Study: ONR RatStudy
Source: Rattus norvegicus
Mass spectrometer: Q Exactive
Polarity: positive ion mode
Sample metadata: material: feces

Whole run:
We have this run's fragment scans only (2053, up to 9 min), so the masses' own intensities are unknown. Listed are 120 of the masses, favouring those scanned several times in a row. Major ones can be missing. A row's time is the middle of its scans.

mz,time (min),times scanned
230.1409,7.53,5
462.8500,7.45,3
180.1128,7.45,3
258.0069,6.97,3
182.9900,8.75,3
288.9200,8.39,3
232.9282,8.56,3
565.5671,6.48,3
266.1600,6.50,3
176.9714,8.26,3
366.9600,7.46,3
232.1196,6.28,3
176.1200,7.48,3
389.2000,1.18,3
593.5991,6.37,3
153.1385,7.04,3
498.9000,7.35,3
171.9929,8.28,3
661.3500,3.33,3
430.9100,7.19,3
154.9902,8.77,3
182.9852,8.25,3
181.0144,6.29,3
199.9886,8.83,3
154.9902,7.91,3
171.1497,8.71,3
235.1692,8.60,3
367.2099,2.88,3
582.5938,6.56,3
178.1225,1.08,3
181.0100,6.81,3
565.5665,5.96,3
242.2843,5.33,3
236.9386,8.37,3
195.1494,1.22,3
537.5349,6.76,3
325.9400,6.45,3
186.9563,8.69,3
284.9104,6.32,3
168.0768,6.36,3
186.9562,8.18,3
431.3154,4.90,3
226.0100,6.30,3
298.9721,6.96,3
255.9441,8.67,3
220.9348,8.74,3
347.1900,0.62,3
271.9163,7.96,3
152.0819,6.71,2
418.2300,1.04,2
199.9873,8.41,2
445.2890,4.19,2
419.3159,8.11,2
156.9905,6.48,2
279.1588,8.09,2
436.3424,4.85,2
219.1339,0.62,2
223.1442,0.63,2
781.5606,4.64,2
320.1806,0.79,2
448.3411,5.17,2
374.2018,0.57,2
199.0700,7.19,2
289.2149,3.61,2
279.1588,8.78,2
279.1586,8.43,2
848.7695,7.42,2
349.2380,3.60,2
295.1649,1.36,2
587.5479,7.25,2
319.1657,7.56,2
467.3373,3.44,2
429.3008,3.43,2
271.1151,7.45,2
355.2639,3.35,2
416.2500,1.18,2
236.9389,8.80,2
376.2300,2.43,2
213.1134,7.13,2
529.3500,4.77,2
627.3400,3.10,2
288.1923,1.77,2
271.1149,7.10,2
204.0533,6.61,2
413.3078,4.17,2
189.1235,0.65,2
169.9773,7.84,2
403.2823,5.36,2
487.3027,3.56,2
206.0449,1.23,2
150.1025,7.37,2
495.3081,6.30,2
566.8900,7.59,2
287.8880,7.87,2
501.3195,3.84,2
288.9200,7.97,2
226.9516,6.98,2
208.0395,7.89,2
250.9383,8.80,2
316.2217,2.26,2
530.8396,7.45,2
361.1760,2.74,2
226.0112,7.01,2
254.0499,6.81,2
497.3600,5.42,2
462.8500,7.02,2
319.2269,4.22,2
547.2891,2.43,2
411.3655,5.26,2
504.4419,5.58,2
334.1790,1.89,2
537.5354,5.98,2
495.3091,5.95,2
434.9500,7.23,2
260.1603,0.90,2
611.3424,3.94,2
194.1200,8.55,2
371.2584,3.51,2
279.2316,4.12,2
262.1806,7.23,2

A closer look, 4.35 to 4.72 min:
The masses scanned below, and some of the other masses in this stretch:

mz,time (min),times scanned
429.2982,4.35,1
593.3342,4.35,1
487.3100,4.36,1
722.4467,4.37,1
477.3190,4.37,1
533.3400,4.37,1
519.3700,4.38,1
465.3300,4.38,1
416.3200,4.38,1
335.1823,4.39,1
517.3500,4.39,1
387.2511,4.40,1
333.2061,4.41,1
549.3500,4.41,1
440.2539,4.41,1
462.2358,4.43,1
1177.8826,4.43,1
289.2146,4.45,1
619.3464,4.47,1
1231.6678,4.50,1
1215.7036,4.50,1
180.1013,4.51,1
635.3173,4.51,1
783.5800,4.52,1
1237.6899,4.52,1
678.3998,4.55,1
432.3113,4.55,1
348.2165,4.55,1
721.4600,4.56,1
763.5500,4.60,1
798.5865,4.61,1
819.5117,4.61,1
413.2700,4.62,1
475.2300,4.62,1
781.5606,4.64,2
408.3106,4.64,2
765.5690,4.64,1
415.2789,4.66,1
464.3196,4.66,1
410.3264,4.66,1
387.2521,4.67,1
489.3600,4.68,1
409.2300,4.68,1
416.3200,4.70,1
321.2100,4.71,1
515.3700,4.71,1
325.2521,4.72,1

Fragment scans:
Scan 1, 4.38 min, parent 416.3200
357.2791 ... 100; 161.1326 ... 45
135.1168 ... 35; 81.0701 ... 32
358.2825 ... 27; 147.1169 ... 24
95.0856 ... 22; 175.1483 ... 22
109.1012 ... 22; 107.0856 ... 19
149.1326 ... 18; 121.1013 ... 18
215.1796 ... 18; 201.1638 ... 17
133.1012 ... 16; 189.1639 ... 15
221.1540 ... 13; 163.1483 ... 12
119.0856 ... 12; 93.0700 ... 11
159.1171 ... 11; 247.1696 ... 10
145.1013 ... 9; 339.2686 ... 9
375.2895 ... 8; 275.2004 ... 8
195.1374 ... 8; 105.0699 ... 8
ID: Fragments with one fitting formula: 163.1483 C12H19+, 161.1326 C12H17+, 159.1171 C12H15+, 149.1326 C11H17+, 147.1169 C11H15+, 145.1013 C11H13+, 135.1168 C10H15+, 133.1012 C10H13+, 121.1013 C9H13+, 119.0856 C9H11+, 109.1012 C8H13+, 107.0856 C8H11+, 105.0699 C8H9+, 95.0856 C7H11+, 93.0700 C7H9+, 81.0701 C6H9+.

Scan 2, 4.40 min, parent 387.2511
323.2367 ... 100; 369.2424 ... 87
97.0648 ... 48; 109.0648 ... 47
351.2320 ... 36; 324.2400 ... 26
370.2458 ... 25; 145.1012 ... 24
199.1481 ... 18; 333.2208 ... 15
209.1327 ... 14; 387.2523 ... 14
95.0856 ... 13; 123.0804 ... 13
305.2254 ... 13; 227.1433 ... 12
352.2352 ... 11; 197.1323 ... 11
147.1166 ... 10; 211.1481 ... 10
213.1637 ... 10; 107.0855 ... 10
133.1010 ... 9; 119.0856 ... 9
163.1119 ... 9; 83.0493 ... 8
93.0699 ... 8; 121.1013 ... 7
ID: [M+H]+ of C24H34O4; a weak lead is 3,12-Dioxochol-4-en-24-oic Acid, CC(CCC(=O)O)C1CCC2C3CCC4=CC(=O)CCC4(C)C3CC(=O)C12C or something close to it. Class: Steroids and steroid derivatives.
Peak formulas, by exact mass: 83.0493: C5H7O+; 93.0699: C7H9+; 95.0856: C7H11+; 97.0648: C6H9O+; 107.0855: C8H11+; 109.0648: C7H9O+; 119.0856: C9H11+; 121.1013: C9H13+; 123.0804: C8H11O+; 133.1010: C10H13+; 145.1012: C11H13+; 147.1166: C11H15+; 163.1119: C11H15O+; 197.1323: C15H17+ loss of C9H18O4; 199.1481: C15H19+ loss of C9H16O4; 209.1327: C16H17+ loss of C8H18O4; 211.1481: C16H19+ loss of C8H16O4; 213.1637: C16H21+ loss of C8H14O4; 227.1433: C16H19O+ loss of C8H16O3; 305.2254: C23H29+; 323.2367: C23H31O+ loss of CH2O2 + H2O; 333.2208: C24H29O+ loss of 3 H2O; 351.2320: C24H31O2+ loss of 2 H2O; 369.2424: C24H33O3+ loss of H2O; 387.2523: C24H35O4+ precursor
Candidates for C24H34O4 [M+H]+, with the chance of each: 3,12-Dioxochol-4-en-24-oic Acid, CC(CCC(=O)O)C1CCC2C3CCC4=CC(=O)CCC4(C)C3CC(=O)C12C (40%); CC12CCC(=O)C=C1CCC1C2CCC2(C)C1C1CCC1C2(O)CCC(=O)O (3%); not listed (57%)

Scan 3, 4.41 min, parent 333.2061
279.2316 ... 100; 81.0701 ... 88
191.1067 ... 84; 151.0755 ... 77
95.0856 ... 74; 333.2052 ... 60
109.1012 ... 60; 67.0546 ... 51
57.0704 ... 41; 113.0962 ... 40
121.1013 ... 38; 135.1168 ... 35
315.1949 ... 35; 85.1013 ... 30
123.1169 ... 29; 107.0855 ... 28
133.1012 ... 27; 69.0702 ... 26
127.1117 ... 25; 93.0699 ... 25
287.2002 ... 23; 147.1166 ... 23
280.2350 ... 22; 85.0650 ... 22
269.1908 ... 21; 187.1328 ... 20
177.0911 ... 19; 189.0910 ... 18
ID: The ion is C20H29O4+.
Peak formulas, by exact mass: 57.0704: C4H9+; 67.0546: C5H7+; 69.0702: C5H9+; 81.0701: C6H9+; 85.0650: C5H9O+; 85.1013: C6H13+; 93.0699: C7H9+; 95.0856: C7H11+; 107.0855: C8H11+; 109.1012: C8H13+; 113.0962: C7H13O+; 121.1013: C9H13+; 123.1169: C9H15+; 127.1117: C8H15O+; 133.1012: C10H13+; 135.1168: C10H15+ loss of C10H14O4; 147.1166: C11H15+ loss of C9H14O4; 151.0755: C9H11O2+ loss of C11H18O2; 177.0911: C11H13O2+ loss of C9H16O2; 187.1328: C10H19O3+ loss of C10H10O; 189.0910: C12H13O2+ loss of C8H16O2; 191.1067: C12H15O2+ loss of C8H14O2; 269.1908: C19H25O+ loss of CH2O2 + H2O; 287.2002: C19H27O2+ loss of CH2O2; 315.1949: C20H27O3+ loss of H2O; 333.2052: C20H29O4+ precursor

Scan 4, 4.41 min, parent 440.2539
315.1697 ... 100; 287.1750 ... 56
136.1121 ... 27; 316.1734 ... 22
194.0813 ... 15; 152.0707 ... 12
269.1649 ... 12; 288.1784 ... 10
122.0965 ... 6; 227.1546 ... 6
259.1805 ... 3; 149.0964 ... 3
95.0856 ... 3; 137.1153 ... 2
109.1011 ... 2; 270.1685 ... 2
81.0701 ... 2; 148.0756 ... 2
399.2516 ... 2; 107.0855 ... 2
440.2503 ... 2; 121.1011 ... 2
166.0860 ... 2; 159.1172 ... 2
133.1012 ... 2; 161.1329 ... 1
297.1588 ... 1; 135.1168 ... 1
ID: Best ion formula, uncertain: C25H34N3O4+. This spectrum alone may not be enough to confirm it.
Peak formulas, by exact mass: 122.0965: C8H12N+; 136.1121: C9H14N+; 152.0707: C8H10NO2+; 194.0813: C10H12NO3+; 227.1546: C15H19N2+; 269.1649: C17H21N2O+ loss of C8H13NO3; 287.1750: C17H23N2O2+ loss of C8H11NO2; 315.1697: C18H23N2O3+ loss of C7H11NO; 440.2503: C25H34N3O4+ precursor

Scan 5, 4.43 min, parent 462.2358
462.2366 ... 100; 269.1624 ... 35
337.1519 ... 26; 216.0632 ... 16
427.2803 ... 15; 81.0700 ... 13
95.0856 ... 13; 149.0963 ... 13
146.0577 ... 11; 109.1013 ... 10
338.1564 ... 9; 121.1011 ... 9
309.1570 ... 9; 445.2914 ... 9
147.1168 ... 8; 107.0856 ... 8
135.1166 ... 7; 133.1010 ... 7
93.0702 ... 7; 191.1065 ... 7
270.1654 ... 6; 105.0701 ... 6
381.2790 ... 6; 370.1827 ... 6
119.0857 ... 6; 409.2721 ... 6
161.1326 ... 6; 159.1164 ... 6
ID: Fragments with one fitting formula: 161.1326 C12H17+, 159.1164 C12H15+, 147.1168 C11H15+, 135.1166 C10H15+, 133.1010 C10H13+, 121.1011 C9H13+, 119.0857 C9H11+, 109.1013 C8H13+, 107.0856 C8H11+, 105.0701 C8H9+, 95.0856 C7H11+, 93.0702 C7H9+, 81.0700 C6H9+.

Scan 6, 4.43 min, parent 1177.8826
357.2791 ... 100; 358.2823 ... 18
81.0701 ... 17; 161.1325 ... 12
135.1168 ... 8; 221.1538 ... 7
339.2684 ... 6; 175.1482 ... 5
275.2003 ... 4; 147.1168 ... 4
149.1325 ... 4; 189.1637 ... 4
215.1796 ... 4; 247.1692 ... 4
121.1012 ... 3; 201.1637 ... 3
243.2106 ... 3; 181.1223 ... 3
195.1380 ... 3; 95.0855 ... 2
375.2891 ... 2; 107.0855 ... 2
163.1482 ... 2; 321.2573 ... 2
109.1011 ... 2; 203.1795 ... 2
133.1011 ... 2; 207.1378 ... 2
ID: Fragments with one fitting formula: 161.1325 C12H17+, 135.1168 C10H15+, 81.0701 C6H9+.

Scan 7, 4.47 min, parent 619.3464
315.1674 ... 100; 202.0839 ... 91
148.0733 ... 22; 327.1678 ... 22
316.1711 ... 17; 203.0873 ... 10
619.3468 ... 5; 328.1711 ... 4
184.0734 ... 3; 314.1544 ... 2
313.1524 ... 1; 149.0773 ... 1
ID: [M+Na]+ of C33H48N4O6, probably Stercobilinogen, CCC1C(=O)NC(Cc2[nH]c(Cc3[nH]c(CC4NC(=O)C(C)C4CC)c(C)c3CCC(=O)O)c(CCC(=O)O)c2C)C1C.
Peak formulas, by exact mass: 148.0733: C7H11NNaO+; 202.0839: C10H13NNaO2+; 619.3468: C33H48N4NaO6+ precursor
Candidates for C33H48N4O6 [M+Na]+, with the chance of each: Stercobilinogen, CCC1C(=O)NC(Cc2[nH]c(Cc3[nH]c(CC4NC(=O)C(C)C4CC)c(C)c3CCC(=O)O)c(CCC(=O)O)c2C)C1C (77%); not listed (23%)

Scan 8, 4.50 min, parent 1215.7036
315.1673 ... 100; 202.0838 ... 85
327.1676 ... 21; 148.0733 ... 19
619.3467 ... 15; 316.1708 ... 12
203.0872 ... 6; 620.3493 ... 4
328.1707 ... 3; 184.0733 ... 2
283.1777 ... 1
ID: Elutes with scan 7, and together they fit one molecule, C33H48N4O6, as [M+Na]+ there and [2M+Na]+ here. That would make the ion C66H96N8NaO12+.
Peak formulas, by exact mass: 148.0733: C7H11NNaO+

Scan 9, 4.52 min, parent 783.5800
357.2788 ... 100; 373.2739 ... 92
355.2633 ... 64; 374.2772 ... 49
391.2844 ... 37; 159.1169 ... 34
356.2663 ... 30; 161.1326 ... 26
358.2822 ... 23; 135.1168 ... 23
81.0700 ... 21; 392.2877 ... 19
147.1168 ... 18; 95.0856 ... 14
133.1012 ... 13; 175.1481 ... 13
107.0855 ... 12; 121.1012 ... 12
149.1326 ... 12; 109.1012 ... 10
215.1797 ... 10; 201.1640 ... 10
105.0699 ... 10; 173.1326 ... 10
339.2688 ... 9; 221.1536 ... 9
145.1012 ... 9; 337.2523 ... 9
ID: Best ion formula, uncertain: C48H79O8+. This scan alone may not settle the call.
Peak formulas, by exact mass: 81.0700: C6H9+; 95.0856: C7H11+; 105.0699: C8H9+; 107.0855: C8H11+; 109.1012: C8H13+; 121.1012: C9H13+; 133.1012: C10H13+; 135.1168: C10H15+; 145.1012: C11H13+; 147.1168: C11H15+; 149.1326: C11H17+; 159.1169: C12H15+; 161.1326: C12H17+; 173.1326: C13H17+; 175.1481: C13H19+; 201.1640: C15H21+; 215.1797: C16H23+; 221.1536: C14H21O2+; 337.2523: C24H33O+; 339.2688: C24H35O+; 355.2633: C24H35O2+; 357.2788: C24H37O2+; 373.2739: C24H37O3+; 391.2844: C24H39O4+

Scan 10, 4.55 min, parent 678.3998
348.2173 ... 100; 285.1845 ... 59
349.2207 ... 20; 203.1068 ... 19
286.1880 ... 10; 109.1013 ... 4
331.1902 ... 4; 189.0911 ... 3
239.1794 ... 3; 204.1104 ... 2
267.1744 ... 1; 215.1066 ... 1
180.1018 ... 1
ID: Best ion formula, uncertain: C40H56NO8+. This ion alone may not settle the call.
Peak formulas, by exact mass: 109.1013: C8H13+; 203.1068: C13H15O2+; 285.1845: C19H25O2+; 331.1902: C20H27O4+; 348.2173: C20H30NO4+

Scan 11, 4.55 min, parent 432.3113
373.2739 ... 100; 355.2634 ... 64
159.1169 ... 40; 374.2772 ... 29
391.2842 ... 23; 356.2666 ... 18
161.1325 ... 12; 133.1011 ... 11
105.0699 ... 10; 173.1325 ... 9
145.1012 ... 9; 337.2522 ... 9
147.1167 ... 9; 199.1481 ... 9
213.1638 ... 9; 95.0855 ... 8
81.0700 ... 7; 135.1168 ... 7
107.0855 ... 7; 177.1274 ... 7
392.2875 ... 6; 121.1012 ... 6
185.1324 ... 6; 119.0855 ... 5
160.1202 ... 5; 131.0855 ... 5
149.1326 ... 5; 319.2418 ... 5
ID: Best ion formula, uncertain: C26H42NO4+. This ion alone may not settle the call.
Peak formulas, by exact mass: 81.0700: C6H9+; 95.0855: C7H11+; 105.0699: C8H9+; 107.0855: C8H11+; 119.0855: C9H11+; 121.1012: C9H13+; 131.0855: C10H11+; 133.1011: C10H13+; 135.1168: C10H15+; 145.1012: C11H13+; 147.1167: C11H15+; 149.1326: C11H17+; 159.1169: C12H15+; 161.1325: C12H17+; 173.1325: C13H17+; 177.1274: C12H17O+; 185.1324: C14H17+; 199.1481: C15H19+; 213.1638: C16H21+; 319.2418: C24H31+; 337.2522: C24H33O+; 355.2634: C24H35O2+ loss of C2H7NO2; 373.2739: C24H37O3+ loss of C2H5NO; 391.2842: C24H39O4+ loss of C2H3N

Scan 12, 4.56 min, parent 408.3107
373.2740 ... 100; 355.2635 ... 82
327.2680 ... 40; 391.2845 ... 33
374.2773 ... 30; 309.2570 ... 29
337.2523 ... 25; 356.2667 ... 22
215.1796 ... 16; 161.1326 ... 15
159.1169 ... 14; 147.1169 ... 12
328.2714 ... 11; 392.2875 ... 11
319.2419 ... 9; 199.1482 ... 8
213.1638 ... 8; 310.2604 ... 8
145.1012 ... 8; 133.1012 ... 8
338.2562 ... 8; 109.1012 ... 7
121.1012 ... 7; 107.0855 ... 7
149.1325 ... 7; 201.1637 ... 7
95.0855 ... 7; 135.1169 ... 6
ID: Tentatively 12-Ketolithocholic acid, CC(CCC(=O)O)C1CCC2C3CCC4CC(O)CCC4(C)C3CC(=O)C12C (C24H38O4, [M+NH4]+). Class: Steroids and steroid derivatives.
Peak formulas, by exact mass: 95.0855: C7H11+; 107.0855: C8H11+; 109.1012: C8H13+; 121.1012: C9H13+; 133.1012: C10H13+; 135.1169: C10H15+; 145.1012: C11H13+; 147.1169: C11H15+; 149.1325: C11H17+; 159.1169: C12H15+; 161.1326: C12H17+; 199.1482: C15H19+; 201.1637: C15H21+; 213.1638: C16H21+; 215.1796: C16H23+ loss of C8H19NO4; 309.2570: C23H33+; 319.2419: C24H31+; 327.2680: C23H35O+; 337.2523: C24H33O+; 355.2635: C24H35O2+ loss of 2 H2O + NH3; 373.2740: C24H37O3+ loss of H2O + NH3; 391.2845: C24H39O4+ loss of NH3
Candidates for C24H38O4 [M+NH4]+, with the chance of each: 12-Ketolithocholic acid, CC(CCC(=O)O)C1CCC2C3CCC4CC(O)CCC4(C)C3CC(=O)C12C (57%); 7beta-Hydroxy-12-oxo-5beta-cholan-24-oic Acid, CC(CCC(=O)O)C1CCC2C3C(O)CC4CCCCC4(C)C3CC(=O)C12C (7%); 3a,7k-chenodeoxy-cholic-acid, CC(CCC(=O)O)C1CCC2C3C(=O)CC4CC(O)CCC4(C)C3CCC12C (6%); not listed (30%)

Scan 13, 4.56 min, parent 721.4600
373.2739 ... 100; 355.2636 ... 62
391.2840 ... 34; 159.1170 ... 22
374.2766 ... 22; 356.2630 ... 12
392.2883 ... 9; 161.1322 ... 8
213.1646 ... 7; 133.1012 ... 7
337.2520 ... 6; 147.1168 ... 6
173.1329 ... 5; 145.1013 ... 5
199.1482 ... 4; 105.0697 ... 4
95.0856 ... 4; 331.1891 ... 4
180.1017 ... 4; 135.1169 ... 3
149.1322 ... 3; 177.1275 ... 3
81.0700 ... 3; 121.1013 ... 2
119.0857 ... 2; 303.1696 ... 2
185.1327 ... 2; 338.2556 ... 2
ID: Fragments with one fitting formula: 173.1329 C13H17+, 161.1322 C12H17+, 159.1170 C12H15+, 147.1168 C11H15+, 145.1013 C11H13+, 133.1012 C10H13+.

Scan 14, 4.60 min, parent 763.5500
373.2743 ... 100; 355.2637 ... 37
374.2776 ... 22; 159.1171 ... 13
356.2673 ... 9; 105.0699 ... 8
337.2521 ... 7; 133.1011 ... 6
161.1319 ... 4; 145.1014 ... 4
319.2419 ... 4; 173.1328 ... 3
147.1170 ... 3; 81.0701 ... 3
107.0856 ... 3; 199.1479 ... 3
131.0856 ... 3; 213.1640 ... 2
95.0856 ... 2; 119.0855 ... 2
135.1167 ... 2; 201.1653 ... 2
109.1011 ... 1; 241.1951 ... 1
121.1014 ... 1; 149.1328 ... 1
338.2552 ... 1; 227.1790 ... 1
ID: Fragments with one fitting formula: 159.1171 C12H15+, 133.1011 C10H13+, 105.0699 C8H9+.

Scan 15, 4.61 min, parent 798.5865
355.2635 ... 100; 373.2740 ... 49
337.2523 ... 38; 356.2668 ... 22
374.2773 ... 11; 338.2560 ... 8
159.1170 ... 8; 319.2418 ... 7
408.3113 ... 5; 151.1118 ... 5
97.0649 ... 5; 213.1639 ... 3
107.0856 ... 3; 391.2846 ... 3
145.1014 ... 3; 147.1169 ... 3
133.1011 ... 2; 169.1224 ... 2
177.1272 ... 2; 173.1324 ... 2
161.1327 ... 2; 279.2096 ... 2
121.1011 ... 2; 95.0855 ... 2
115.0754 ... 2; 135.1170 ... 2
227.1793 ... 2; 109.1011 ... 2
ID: [2M+NH4]+ of C24H38O4; a weak lead is 7alpha-hydroxy-3-oxo-5beta-cholan-24-oate, CC(CCC(=O)O)C1CCC2C3C(O)CC4CC(=O)CCC4(C)C3CCC12C or something close to it. Class: Steroids and steroid derivatives. This ion alone may not settle the call.
Peak formulas, by exact mass: 97.0649: C6H9O+; 151.1118: C10H15O+; 159.1170: C12H15+; 319.2418: C24H31+; 337.2523: C24H33O+; 355.2635: C24H35O2+; 373.2740: C24H37O3+; 408.3113: C24H42NO4+

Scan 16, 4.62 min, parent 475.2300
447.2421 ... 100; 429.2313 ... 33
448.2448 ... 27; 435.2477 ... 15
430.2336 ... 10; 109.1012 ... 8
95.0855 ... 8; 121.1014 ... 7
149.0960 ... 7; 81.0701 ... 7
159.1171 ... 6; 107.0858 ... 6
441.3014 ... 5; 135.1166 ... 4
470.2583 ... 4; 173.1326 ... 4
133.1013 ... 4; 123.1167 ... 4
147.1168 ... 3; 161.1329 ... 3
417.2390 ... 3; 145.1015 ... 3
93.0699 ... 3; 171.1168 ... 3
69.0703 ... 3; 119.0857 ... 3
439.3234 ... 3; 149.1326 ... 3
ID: Fragments with one fitting formula: 159.1171 C12H15+, 121.1014 C9H13+, 109.1012 C8H13+, 107.0858 C8H11+, 95.0855 C7H11+, 81.0701 C6H9+.

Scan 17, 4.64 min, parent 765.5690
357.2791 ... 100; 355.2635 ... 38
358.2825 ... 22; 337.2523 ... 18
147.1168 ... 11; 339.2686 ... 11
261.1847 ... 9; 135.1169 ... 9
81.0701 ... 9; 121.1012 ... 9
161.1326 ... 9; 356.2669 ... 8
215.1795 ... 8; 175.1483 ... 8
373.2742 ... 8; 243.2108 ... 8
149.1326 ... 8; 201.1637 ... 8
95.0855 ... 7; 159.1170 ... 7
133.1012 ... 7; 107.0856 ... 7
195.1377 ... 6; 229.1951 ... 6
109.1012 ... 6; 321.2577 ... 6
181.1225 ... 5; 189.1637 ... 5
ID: [M+H]+ of C48H76O7; a weak lead is CC(CCC(=O)OC1CCC2(C)C(C1)CC(O)C1C2CCC2(C)C(C(C)CCC(=O)O)CCC12)C1CCC2C3C(=O)CC4CC(O)CCC4(C)C3CCC12C or something close to it. Class: Steroids and steroid derivatives. This scan alone may not settle the call.
Peak formulas, by exact mass: 81.0701: C6H9+; 95.0855: C7H11+; 107.0856: C8H11+; 109.1012: C8H13+; 121.1012: C9H13+; 133.1012: C10H13+; 135.1169: C10H15+; 147.1168: C11H15+; 149.1326: C11H17+; 159.1170: C12H15+; 161.1326: C12H17+; 175.1483: C13H19+; 181.1225: C11H17O2+; 189.1637: C14H21+; 195.1377: C12H19O2+; 201.1637: C15H21+; 215.1795: C16H23+; 229.1951: C17H25+; 243.2108: C18H27+; 261.1847: C17H25O2+; 321.2577: C24H33+; 337.2523: C24H33O+; 339.2686: C24H35O+; 355.2635: C24H35O2+; 357.2791: C24H37O2+; 373.2742: C24H37O3+
Candidates, with the chance of each: CC(CCC(=O)OC1CCC2(C)C(C1)CC(O)C1C2CCC2(C)C(C(C)CCC(=O)O)CCC12)C1CCC2C3C(=O)CC4CC(O)CCC4(C)C3CCC12C as [M+H]+ (22%); CC(CCC(=O)O)C1CCC2C3C(O)CC4CC(OC(=O)CCC(C)C5CCC6C7C(O)CC8CC(O)CCC8(C)C7CC(O)C56C)CCC4(C)C3CCC12C as [M+H-H2O]+ (7%); CC(CCC(=O)OC1CCC2(C)C(CCC3C2CC(O)C2(C)C(C(C)CCC(=O)O)CCC32)C1)C1CCC2C3CCC4CC(O)CCC4(C)C3CC(=O)C12C as [M+H]+ (4%); not listed (67%)

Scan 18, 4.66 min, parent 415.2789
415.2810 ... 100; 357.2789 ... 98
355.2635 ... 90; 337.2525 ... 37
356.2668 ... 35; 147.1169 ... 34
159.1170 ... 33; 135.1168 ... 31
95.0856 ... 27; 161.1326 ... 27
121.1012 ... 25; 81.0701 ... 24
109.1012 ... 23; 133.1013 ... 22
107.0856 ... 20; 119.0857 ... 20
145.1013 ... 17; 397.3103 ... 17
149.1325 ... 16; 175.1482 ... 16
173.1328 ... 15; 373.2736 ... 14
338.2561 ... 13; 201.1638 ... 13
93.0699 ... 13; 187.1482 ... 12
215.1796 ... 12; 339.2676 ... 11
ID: [M+Na]+ of C24H40O4; probably ChenoDeoxyCholic acid, CC(CCC(=O)O)C1CCC2C3C(O)CC4CC(O)CCC4(C)C3CCC12C or a near isomer. Class: Steroids and steroid derivatives.
Peak formulas, by exact mass: 81.0701: C6H9+; 93.0699: C7H9+; 95.0856: C7H11+; 107.0856: C8H11+; 109.1012: C8H13+; 119.0857: C9H11+; 121.1012: C9H13+; 133.1013: C10H13+; 135.1168: C10H15+; 145.1013: C11H13+; 147.1169: C11H15+; 149.1325: C11H17+; 159.1170: C12H15+; 161.1326: C12H17+; 173.1328: C13H17+; 175.1482: C13H19+; 187.1482: C14H19+; 201.1638: C15H21+; 215.1796: C16H23+; 337.2525: C24H33O+; 355.2635: C24H35O2+; 357.2789: C24H37O2+; 415.2810: C24H40NaO4+ precursor

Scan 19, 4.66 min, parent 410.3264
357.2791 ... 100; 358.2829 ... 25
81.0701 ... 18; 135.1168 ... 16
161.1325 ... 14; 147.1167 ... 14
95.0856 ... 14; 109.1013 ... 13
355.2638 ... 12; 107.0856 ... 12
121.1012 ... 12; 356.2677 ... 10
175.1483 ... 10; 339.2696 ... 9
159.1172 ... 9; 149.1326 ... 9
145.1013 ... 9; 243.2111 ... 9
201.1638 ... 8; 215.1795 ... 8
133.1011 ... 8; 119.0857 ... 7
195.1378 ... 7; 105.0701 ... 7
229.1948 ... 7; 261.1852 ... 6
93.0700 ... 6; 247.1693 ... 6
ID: Comes out with scan 18, and together they fit one molecule, C24H40O4, as [M+Na]+ there and [M+NH4]+ here. From this scan alone: [M+NH4]+ of C24H40O4; probably Deoxycholic acid, CC(CCC(=O)O)C1CCC2C3CCC4CC(O)CCC4(C)C3CC(O)C12C or a near isomer. Class: Steroids and steroid derivatives.
Peak formulas, by exact mass: 81.0701: C6H9+; 93.0700: C7H9+; 95.0856: C7H11+; 105.0701: C8H9+; 107.0856: C8H11+; 109.1013: C8H13+; 119.0857: C9H11+; 121.1012: C9H13+; 133.1011: C10H13+; 135.1168: C10H15+; 145.1013: C11H13+; 147.1167: C11H15+; 149.1326: C11H17+; 159.1172: C12H15+; 161.1325: C12H17+; 175.1483: C13H19+; 195.1378: C12H19O2+; 201.1638: C15H21+; 215.1795: C16H23+; 339.2696: C24H35O+; 357.2791: C24H37O2+ loss of 2 H2O + NH3
Candidates for C24H40O4 [M+NH4]+, with the chance of each: Deoxycholic acid, CC(CCC(=O)O)C1CCC2C3CCC4CC(O)CCC4(C)C3CC(O)C12C (40%); Hyodeoxycholic acid, CC(CCC(=O)O)C1CCC2C3CC(O)C4CC(O)CCC4(C)C3CCC12C (8%); ChenoDeoxyCholic acid, CC(CCC(=O)O)C1CCC2C3C(O)CC4CC(O)CCC4(C)C3CCC12C (8%); CC(CCC(=O)O)C1CCC2C3CCC4CC(O)CCC4(C)C3C(O)CC12C (4%); 11beta,12beta-Dihydroxy-5beta-cholan-24-oic Acid, CC(CCC(=O)O)C1CCC2C3CCC4CCCCC4(C)C3C(O)C(O)C12C (4%); not listed (36%)

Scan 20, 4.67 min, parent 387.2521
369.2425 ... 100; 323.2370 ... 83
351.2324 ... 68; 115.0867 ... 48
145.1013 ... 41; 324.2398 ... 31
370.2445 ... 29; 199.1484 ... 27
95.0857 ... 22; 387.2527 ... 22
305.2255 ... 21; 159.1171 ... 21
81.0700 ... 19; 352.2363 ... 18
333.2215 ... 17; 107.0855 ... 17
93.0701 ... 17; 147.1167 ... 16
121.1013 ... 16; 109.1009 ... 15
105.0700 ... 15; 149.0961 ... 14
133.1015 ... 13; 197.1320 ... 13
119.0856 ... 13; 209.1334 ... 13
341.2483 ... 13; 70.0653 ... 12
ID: Precursor loses H2O to 369.2425, 2 H2O to 351.2324, 3 H2O to 333.2215, CH2O2 + H2O to 323.2370. Fragments with one fitting formula: 159.1171 C12H15+, 147.1167 C11H15+, 145.1013 C11H13+, 133.1015 C10H13+, 121.1013 C9H13+, 119.0856 C9H11+, 115.0867 C5H11N2O+, 109.1009 C8H13+, 107.0855 C8H11+, 105.0700 C8H9+, 95.0857 C7H11+, 93.0701 C7H9+, 81.0700 C6H9+, 70.0653 C4H8N+.

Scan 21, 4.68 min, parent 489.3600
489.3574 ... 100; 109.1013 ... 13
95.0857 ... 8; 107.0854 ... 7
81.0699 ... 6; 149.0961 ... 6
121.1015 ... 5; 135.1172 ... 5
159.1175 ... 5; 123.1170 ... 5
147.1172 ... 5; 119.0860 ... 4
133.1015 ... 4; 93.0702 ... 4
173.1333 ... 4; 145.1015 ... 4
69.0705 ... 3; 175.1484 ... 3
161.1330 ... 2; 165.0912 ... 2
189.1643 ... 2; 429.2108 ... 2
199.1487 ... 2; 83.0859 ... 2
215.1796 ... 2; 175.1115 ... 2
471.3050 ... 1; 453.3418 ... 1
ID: The ion is C30H49O5+.
Peak formulas, by exact mass: 69.0705: C5H9+; 81.0699: C6H9+; 83.0859: C6H11+; 93.0702: C7H9+; 95.0857: C7H11+; 107.0854: C8H11+; 109.1013: C8H13+; 119.0860: C9H11+; 121.1015: C9H13+; 123.1170: C9H15+; 133.1015: C10H13+; 135.1172: C10H15+; 145.1015: C11H13+; 147.1172: C11H15+; 149.0961: C10H13O+; 159.1175: C12H15+; 161.1330: C12H17+; 165.0912: C10H13O2+; 173.1333: C13H17+; 175.1115: C12H15O+; 175.1484: C13H19+; 189.1643: C14H21+; 199.1487: C15H19+; 215.1796: C16H23+; 489.3574: C30H49O5+ precursor

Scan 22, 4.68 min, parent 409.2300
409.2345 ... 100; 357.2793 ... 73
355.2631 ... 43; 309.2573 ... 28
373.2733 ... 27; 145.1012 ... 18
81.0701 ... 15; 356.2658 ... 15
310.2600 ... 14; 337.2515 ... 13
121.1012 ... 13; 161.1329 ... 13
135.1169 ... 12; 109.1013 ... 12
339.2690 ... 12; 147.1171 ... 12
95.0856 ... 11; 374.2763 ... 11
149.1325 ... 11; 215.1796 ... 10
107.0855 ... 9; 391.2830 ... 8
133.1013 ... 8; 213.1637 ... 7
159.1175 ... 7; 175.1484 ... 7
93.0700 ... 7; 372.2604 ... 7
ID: Fragments with one fitting formula: 161.1329 C12H17+, 159.1175 C12H15+, 149.1325 C11H17+, 147.1171 C11H15+, 145.1012 C11H13+, 135.1169 C10H15+, 133.1013 C10H13+, 121.1012 C9H13+, 109.1013 C8H13+, 107.0855 C8H11+, 95.0856 C7H11+, 93.0700 C7H9+, 81.0701 C6H9+.

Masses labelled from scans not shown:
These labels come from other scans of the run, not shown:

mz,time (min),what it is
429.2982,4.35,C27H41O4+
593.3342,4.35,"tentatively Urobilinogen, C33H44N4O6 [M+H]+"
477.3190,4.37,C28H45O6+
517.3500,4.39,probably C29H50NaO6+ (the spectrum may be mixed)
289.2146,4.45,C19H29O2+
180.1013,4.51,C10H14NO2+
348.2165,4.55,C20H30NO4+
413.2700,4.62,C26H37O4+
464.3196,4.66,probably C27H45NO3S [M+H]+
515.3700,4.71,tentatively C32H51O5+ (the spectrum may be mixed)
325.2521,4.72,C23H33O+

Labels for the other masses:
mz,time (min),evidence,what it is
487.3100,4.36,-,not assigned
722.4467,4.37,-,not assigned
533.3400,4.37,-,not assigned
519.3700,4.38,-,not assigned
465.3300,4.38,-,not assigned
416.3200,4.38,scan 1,not assigned
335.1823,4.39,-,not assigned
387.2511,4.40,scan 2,"tentatively 3,12-Dioxochol-4-en-24-oic Acid or an isomer, C24H34O4 [M+H]+"
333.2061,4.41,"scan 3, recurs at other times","C20H29O4+ (perhaps background, or a peak's tail)"
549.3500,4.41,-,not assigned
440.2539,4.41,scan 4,tentatively C25H34N3O4+
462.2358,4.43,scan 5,not assigned
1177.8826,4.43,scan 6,not assigned
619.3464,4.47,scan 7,"likely Stercobilinogen, C33H48N4O6 [M+Na]+"
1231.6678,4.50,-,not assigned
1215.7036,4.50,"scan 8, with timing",probably [2M+Na]+ of the molecule that gives 619.3464 (likely Stercobilinogen)
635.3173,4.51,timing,probably [M+K]+ of the molecule that gives 619.3464 (likely Stercobilinogen)
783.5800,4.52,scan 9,tentatively C48H79O8+
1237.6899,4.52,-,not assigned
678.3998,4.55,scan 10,tentatively C40H56NO8+
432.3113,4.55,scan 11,tentatively C26H42NO4+
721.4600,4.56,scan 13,not assigned
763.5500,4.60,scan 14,not assigned
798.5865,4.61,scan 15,"tentatively 7alpha-hydroxy-3-oxo-5beta-cholan-24-oate or an isomer, C24H38O4 [2M+NH4]+"
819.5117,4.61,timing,probably [2M+K]+ of the molecule that gives 798.5865 (tentatively 7alpha-hydroxy-3-oxo-5beta-cholan-24-oate or an isomer)
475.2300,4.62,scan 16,not assigned
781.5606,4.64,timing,probably [2M+H]+ of the molecule that gives 408.3106 (tentatively 12-Ketolithocholic acid)
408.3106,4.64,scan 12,"tentatively 12-Ketolithocholic acid, C24H38O4 [M+NH4]+"
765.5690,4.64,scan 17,"tentatively CC(CCC(=O)OC1CCC2(C)C(C1)CC(O)C1C2CCC2(C)C(C(C)CCC(=O)O)CCC12)C1CCC2C3C(=O)CC4CC(O)CCC4(C)C3CCC12C or an isomer, C48H76O7 [M+H]+"
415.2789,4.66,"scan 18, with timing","likely ChenoDeoxyCholic acid or an isomer, C24H40O4 [M+Na]+, though it may just be [M+Na]+ of the molecule that gives 410.3264 (likely Deoxycholic acid or an isomer)"
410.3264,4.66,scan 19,"likely Deoxycholic acid or an isomer, C24H40O4 [M+NH4]+"
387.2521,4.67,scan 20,not assigned
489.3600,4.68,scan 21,C30H49O5+
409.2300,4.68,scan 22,not assigned
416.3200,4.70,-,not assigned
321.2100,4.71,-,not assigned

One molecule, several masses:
- At 4.47 min, 3 masses probably come from one molecule, likely Stercobilinogen (C33H48N4O6): 619.3464 [M+Na]+, 635.3173 [M+K]+ and 1215.7036 [2M+Na]+.
- At 4.61 min, 2 masses probably come from one molecule, tentatively 7alpha-hydroxy-3-oxo-5beta-cholan-24-oate or an isomer (C24H38O4): 798.5865 [2M+NH4]+ and 819.5117 [2M+K]+.
- At 4.64 min, 2 masses probably come from one molecule, tentatively 12-Ketolithocholic acid (C24H38O4): 408.3106 [M+NH4]+ and 781.5606 [2M+H]+.